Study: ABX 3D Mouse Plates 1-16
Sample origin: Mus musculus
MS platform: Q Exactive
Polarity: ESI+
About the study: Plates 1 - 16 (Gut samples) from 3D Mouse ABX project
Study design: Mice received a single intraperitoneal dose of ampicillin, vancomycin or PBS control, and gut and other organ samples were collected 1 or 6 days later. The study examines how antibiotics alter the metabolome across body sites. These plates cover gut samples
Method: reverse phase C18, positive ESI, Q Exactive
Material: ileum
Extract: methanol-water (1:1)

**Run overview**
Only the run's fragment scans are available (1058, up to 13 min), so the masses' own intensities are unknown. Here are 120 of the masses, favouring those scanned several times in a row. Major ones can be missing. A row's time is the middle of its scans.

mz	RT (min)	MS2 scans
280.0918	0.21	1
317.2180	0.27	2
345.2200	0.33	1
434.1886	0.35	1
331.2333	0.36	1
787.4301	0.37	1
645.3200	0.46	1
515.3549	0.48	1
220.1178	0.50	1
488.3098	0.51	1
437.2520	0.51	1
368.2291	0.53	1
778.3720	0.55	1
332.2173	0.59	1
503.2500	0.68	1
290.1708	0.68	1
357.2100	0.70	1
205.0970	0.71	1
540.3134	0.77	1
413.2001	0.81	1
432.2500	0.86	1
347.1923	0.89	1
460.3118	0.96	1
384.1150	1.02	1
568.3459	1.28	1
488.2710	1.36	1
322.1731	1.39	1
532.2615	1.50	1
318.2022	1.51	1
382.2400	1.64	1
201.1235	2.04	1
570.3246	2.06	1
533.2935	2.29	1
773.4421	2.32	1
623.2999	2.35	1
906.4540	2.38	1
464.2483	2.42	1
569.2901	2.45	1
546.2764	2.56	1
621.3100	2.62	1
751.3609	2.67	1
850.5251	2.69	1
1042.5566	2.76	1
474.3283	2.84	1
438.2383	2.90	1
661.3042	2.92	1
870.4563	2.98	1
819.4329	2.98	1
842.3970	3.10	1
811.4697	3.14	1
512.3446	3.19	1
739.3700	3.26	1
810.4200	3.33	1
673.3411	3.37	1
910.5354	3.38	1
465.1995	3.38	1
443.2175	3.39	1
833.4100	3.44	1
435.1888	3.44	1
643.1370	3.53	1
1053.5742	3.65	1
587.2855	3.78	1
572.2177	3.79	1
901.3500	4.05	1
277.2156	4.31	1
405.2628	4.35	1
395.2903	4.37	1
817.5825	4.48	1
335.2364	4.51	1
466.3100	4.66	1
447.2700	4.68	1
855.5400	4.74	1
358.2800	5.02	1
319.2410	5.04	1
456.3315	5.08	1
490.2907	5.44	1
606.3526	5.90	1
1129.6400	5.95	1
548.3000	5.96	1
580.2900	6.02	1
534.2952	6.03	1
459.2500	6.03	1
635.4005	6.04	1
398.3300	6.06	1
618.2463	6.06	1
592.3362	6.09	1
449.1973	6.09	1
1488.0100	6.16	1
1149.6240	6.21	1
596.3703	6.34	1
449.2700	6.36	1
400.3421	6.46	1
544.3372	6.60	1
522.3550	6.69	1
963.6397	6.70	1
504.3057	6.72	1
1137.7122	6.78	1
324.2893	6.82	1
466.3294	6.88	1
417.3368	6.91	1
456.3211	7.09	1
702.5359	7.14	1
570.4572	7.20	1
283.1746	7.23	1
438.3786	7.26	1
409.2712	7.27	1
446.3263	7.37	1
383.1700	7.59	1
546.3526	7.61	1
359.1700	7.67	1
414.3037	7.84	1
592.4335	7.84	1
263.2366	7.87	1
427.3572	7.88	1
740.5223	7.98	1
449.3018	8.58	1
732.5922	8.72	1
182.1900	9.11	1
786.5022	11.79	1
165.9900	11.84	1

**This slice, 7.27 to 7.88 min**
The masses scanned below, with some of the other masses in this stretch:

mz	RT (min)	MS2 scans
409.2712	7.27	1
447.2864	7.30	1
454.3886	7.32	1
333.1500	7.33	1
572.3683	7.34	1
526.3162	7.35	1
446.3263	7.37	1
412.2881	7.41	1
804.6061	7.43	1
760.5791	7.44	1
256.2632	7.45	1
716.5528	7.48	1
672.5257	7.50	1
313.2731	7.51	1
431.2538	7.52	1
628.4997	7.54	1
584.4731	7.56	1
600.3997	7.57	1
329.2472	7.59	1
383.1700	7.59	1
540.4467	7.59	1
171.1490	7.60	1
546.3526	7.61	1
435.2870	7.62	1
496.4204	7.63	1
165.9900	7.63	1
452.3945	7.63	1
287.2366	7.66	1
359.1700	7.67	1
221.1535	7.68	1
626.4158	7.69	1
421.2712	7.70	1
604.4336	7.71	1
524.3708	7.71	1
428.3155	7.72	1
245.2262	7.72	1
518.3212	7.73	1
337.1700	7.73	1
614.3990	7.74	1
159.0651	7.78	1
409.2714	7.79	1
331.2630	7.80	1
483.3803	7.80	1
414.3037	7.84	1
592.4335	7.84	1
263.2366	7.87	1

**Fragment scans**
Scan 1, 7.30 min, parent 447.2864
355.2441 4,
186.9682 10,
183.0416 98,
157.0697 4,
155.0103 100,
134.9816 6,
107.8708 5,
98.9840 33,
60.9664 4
Best ion formula, uncertain: C23H44O6P+. Another ion of the same compound would help confirm this. Confidence 0.81.
Peak assignments: 98.9840: H4O4P+; 155.0103: C3H8O5P+; 183.0416: C5H12O5P+

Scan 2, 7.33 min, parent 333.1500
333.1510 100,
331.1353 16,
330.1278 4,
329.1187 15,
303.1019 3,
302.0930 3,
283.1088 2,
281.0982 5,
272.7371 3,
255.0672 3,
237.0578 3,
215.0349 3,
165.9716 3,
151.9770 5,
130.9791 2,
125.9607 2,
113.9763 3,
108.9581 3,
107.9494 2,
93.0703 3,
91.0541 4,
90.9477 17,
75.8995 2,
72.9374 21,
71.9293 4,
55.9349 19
Reads as iron adduct ion (FeC16H27N3O+). Confidence 0.64.

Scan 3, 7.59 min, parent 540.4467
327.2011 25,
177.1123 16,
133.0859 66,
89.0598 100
Tentatively CCCCCCCCCCCCCCOCCOCCOCCOCCOCCOCCOCCO or a related isomer (C28H58O8, [M+NH4]+). Confidence 0.61. Likely class: Organooxygen compounds.
Peak assignments: 327.2011: C14H31O8+

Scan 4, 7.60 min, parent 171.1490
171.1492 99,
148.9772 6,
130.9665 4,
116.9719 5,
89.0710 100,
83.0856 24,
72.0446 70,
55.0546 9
Ion C9H19N2O+, likely [M+H]+ of C9H18N2O; structure open. Confidence 0.90.
Candidates for C9H18N2O [M+H]+, with the chance of each: 3-Cyclohexyl-1,1-dimethylurea, CN(C)C(=O)NC1CCCCC1 28%; something else 72%
Peak assignments: 55.0546: C4H7+; 72.0446: C3H6NO+ (C6H13N lost); 83.0856: C6H11+ (C3H8N2O lost); 89.0710: C3H9N2O+ (C6H10 lost); 171.1492: precursor

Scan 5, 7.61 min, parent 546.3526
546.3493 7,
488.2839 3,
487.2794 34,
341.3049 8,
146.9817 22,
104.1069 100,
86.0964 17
Ion C26H54NNaO7P+, likely [M+Na]+ of C26H54NO7P; structure open. Confidence 0.98. Likely class: Glycerophospholipids.
Peak assignments: 86.0964: C5H12N+; 104.1069: C5H14NO+; 146.9817: C2H5NaO4P+; 341.3049: C21H41O3+; 487.2794: C23H45NaO7P+ (C3H9N lost); 546.3493: precursor

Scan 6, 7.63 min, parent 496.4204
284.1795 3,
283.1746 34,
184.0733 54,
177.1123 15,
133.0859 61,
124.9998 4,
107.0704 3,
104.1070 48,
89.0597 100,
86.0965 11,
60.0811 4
Fragments with one fitting formula: 133.0859 C6H13O3+, 104.1070 C5H14NO+, 89.0597 C4H9O2+, 86.0965 C5H12N+. No confident formula. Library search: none.

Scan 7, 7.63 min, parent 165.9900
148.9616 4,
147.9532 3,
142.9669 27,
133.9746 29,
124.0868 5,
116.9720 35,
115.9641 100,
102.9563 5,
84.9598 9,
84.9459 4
Likely inorganic or metal-containing ion. Confidence 0.80.

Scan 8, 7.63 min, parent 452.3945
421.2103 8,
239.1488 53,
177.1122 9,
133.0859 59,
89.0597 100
[M+NH4]+ of C24H50O6; probably CCCCCCCCCCCCCCOCCOCCOCCOCCOCCO or a near isomer. Confidence 0.74. Likely class: Organooxygen compounds.
Peak assignments: 239.1488: C10H23O6+

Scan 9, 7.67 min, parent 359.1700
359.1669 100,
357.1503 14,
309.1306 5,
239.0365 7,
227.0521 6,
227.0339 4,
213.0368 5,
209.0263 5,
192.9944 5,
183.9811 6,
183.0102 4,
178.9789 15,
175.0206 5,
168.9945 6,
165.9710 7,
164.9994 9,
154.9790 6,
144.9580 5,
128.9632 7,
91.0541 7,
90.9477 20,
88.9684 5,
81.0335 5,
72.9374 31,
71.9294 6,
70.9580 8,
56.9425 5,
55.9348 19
Reads as iron adduct ion (FeC17H35O2S+). Confidence 0.81.

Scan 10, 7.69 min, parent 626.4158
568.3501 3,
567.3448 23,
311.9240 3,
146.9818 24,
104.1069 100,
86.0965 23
Best ion formula, uncertain: C32H62NNaO7P+. Confidence 0.67. Likely class: Glycerophospholipids.
Peak assignments: 86.0965: C5H12N+; 104.1069: C5H14NO+; 146.9818: C2H5NaO4P+

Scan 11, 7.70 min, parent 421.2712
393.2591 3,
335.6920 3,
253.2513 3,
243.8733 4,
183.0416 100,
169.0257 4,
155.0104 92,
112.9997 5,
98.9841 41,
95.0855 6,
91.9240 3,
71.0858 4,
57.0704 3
Best ion formula, uncertain: C21H42O6P+. Confidence 0.58.
Peak assignments: 71.0858: C5H11+; 95.0855: C7H11+; 98.9841: H4O4P+; 112.9997: CH6O4P+; 155.0104: C3H8O5P+; 169.0257: C4H10O5P+; 183.0416: C5H12O5P+

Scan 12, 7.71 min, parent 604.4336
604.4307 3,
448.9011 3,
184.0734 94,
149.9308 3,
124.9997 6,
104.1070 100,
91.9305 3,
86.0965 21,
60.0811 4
Fragments are those of a lysophosphatidylcholine. Mass fits LPC 24:2, C32H62NO7P, as [M+H]+.
Peak assignments: 60.0811: C3H10N+; 86.0965: C5H12N+; 104.1070: C5H14NO+; 124.9997: C2H6O4P+; 184.0734: C5H15NO4P+; 604.4307: precursor

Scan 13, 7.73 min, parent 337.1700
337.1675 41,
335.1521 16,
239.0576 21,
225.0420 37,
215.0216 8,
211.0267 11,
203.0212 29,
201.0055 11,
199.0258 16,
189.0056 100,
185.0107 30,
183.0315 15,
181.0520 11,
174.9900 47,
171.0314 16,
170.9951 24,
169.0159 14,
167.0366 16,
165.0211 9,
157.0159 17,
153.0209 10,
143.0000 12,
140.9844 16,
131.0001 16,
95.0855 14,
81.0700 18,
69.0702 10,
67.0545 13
Reads as nickel adduct ion (NiC15H35O2S+). Confidence 0.66.

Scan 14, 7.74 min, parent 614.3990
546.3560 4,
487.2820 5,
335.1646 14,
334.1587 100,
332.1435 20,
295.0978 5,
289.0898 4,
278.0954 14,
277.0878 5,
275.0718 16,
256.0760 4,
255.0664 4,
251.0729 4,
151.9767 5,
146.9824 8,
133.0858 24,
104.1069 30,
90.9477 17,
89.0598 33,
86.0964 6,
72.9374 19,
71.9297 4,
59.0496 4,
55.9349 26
Fragments with one fitting formula: 133.0858 C6H13O3+, 104.1069 C5H14NO+, 89.0598 C4H9O2+, 86.0964 C5H12N+. No confident formula. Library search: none.

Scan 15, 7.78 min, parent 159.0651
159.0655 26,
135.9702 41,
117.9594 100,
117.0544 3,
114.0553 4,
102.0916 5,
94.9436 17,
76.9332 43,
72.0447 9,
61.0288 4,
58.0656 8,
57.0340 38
Best ion formula, uncertain: C7H11O4+. A better scan would help confirm this.

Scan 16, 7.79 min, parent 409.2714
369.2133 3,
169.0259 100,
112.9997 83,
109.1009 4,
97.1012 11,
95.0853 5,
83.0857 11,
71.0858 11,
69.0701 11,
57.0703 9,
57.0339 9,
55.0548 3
Ion C20H42O6P+, likely [M+H]+ of C20H41O6P; structure open. Confidence 0.90.
Candidates for C20H41O6P [M+H]+, with the chance of each: CCCCCCCCCCCCCCCC1OCC(COP(=O)(O)OC)O1 (in silico) 19%; something else 81%
Peak assignments: 57.0339: C3H5O+; 57.0703: C4H9+; 69.0701: C5H9+; 71.0858: C5H11+; 83.0857: C6H11+; 95.0853: C7H11+; 97.1012: C7H13+; 112.9997: CH6O4P+; 169.0259: C4H10O5P+

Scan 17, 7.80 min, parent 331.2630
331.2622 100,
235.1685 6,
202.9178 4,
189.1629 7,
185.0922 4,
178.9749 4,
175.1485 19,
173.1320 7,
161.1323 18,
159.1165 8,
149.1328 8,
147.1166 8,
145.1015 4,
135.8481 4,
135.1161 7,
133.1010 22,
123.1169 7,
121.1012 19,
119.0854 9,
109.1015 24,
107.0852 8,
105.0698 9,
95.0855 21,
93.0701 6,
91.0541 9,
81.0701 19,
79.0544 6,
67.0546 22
A weak lead: FA 22:4;O, C22H36O3, [M+H-H2O]+. Confidence 0.81.
Peak assignments: 67.0546: C5H7+; 79.0544: C6H7+; 81.0701: C6H9+; 91.0541: C7H7+; 93.0701: C7H9+; 95.0855: C7H11+; 105.0698: C8H9+; 107.0852: C8H11+; 109.1015: C8H13+; 119.0854: C9H11+; 121.1012: C9H13+; 123.1169: C9H15+; 133.1010: C10H13+; 135.1161: C10H15+; 145.1015: C11H13+; 147.1166: C11H15+; 149.1328: C11H17+; 159.1165: C12H15+; 161.1323: C12H17+; 173.1320: C13H17+; 175.1485: C13H19+; 189.1629: C14H21+; 235.1685: C15H23O2+ (C7H12 lost); 331.2622: precursor

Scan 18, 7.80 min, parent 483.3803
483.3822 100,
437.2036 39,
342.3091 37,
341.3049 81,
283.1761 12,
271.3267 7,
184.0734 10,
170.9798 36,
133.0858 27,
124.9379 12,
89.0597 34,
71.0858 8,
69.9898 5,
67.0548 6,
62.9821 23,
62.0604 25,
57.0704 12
Best ion formula, uncertain: C30H52NaO3+. A better scan would help confirm this.

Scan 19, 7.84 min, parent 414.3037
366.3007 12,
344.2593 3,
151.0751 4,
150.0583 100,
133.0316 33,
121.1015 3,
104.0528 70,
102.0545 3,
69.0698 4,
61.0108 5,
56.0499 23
Likely the lipid FA 18:1 amide of methionine (C23H43NO3S, [M+H]+). Confidence 0.79.
Peak assignments: 56.0499: C3H6N+; 61.0108: C2H5S+; 104.0528: C4H10NS+; 133.0316: C5H9O2S+; 150.0583: C5H12NO2S+; 366.3007: C22H40NO3+ (CH4S lost)

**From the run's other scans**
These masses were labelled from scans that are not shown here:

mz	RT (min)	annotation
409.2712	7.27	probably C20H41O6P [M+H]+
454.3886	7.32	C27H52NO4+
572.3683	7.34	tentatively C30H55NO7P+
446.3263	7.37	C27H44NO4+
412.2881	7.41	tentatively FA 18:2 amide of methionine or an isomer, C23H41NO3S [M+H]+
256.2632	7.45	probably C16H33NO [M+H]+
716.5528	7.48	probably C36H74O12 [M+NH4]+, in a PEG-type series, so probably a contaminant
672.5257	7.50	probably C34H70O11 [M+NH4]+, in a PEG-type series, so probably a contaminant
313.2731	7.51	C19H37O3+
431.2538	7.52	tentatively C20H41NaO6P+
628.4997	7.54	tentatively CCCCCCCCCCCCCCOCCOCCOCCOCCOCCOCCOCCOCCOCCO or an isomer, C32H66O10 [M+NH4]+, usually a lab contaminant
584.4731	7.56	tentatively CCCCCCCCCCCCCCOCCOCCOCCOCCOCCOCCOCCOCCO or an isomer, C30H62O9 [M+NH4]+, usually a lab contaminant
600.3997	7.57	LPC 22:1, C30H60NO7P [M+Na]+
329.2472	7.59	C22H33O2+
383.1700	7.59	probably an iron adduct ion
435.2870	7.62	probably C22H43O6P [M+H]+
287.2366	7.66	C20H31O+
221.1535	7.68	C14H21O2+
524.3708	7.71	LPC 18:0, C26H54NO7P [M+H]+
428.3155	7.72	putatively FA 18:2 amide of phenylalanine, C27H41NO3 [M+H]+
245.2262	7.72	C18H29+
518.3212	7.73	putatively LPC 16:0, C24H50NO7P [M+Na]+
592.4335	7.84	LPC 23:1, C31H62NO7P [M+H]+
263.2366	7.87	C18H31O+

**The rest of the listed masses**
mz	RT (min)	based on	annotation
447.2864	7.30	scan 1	tentatively C23H44O6P+
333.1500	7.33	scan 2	probably an iron adduct ion
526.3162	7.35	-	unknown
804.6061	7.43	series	likely a PEG-type polymer or detergent, in a series with steps of C2H4O
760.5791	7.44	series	likely a PEG-type polymer or detergent, in a series with steps of C2H4O
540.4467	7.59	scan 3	tentatively CCCCCCCCCCCCCCOCCOCCOCCOCCOCCOCCOCCO or an isomer, C28H58O8 [M+NH4]+, usually a lab contaminant
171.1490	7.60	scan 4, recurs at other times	probably C9H18N2O [M+H]+ (perhaps background, or a peak's tail)
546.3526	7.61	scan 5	probably C26H54NO7P [M+Na]+
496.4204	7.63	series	likely a PEG-type polymer or detergent, in a series with steps of C2H4O
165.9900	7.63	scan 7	probably an inorganic or metal-containing ion
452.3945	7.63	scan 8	likely CCCCCCCCCCCCCCOCCOCCOCCOCCOCCO or an isomer, C24H50O6 [M+NH4]+, usually a lab contaminant
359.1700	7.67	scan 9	probably an iron adduct ion
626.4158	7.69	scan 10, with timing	probably [M+Na]+ of the molecule that gives 604.4336 (LPC 24:2)
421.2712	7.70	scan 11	tentatively C21H42O6P+
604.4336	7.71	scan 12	LPC 24:2, C32H62NO7P [M+H]+
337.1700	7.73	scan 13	probably a nickel adduct ion
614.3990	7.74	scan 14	unknown
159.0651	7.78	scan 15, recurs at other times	tentatively C7H11O4+ (perhaps background, or a peak's tail)
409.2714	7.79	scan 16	probably C20H41O6P [M+H]+
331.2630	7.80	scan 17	tentatively FA 22:4;O, C22H36O3 [M+H-H2O]+
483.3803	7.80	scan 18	tentatively C30H52NaO3+
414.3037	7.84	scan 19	likely FA 18:1 amide of methionine, C23H43NO3S [M+H]+

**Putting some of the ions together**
- At 7.71 min, 2 masses probably come from one molecule, LPC 24:2 (C32H62NO7P): 604.4336 [M+H]+ and 626.4158 [M+Na]+.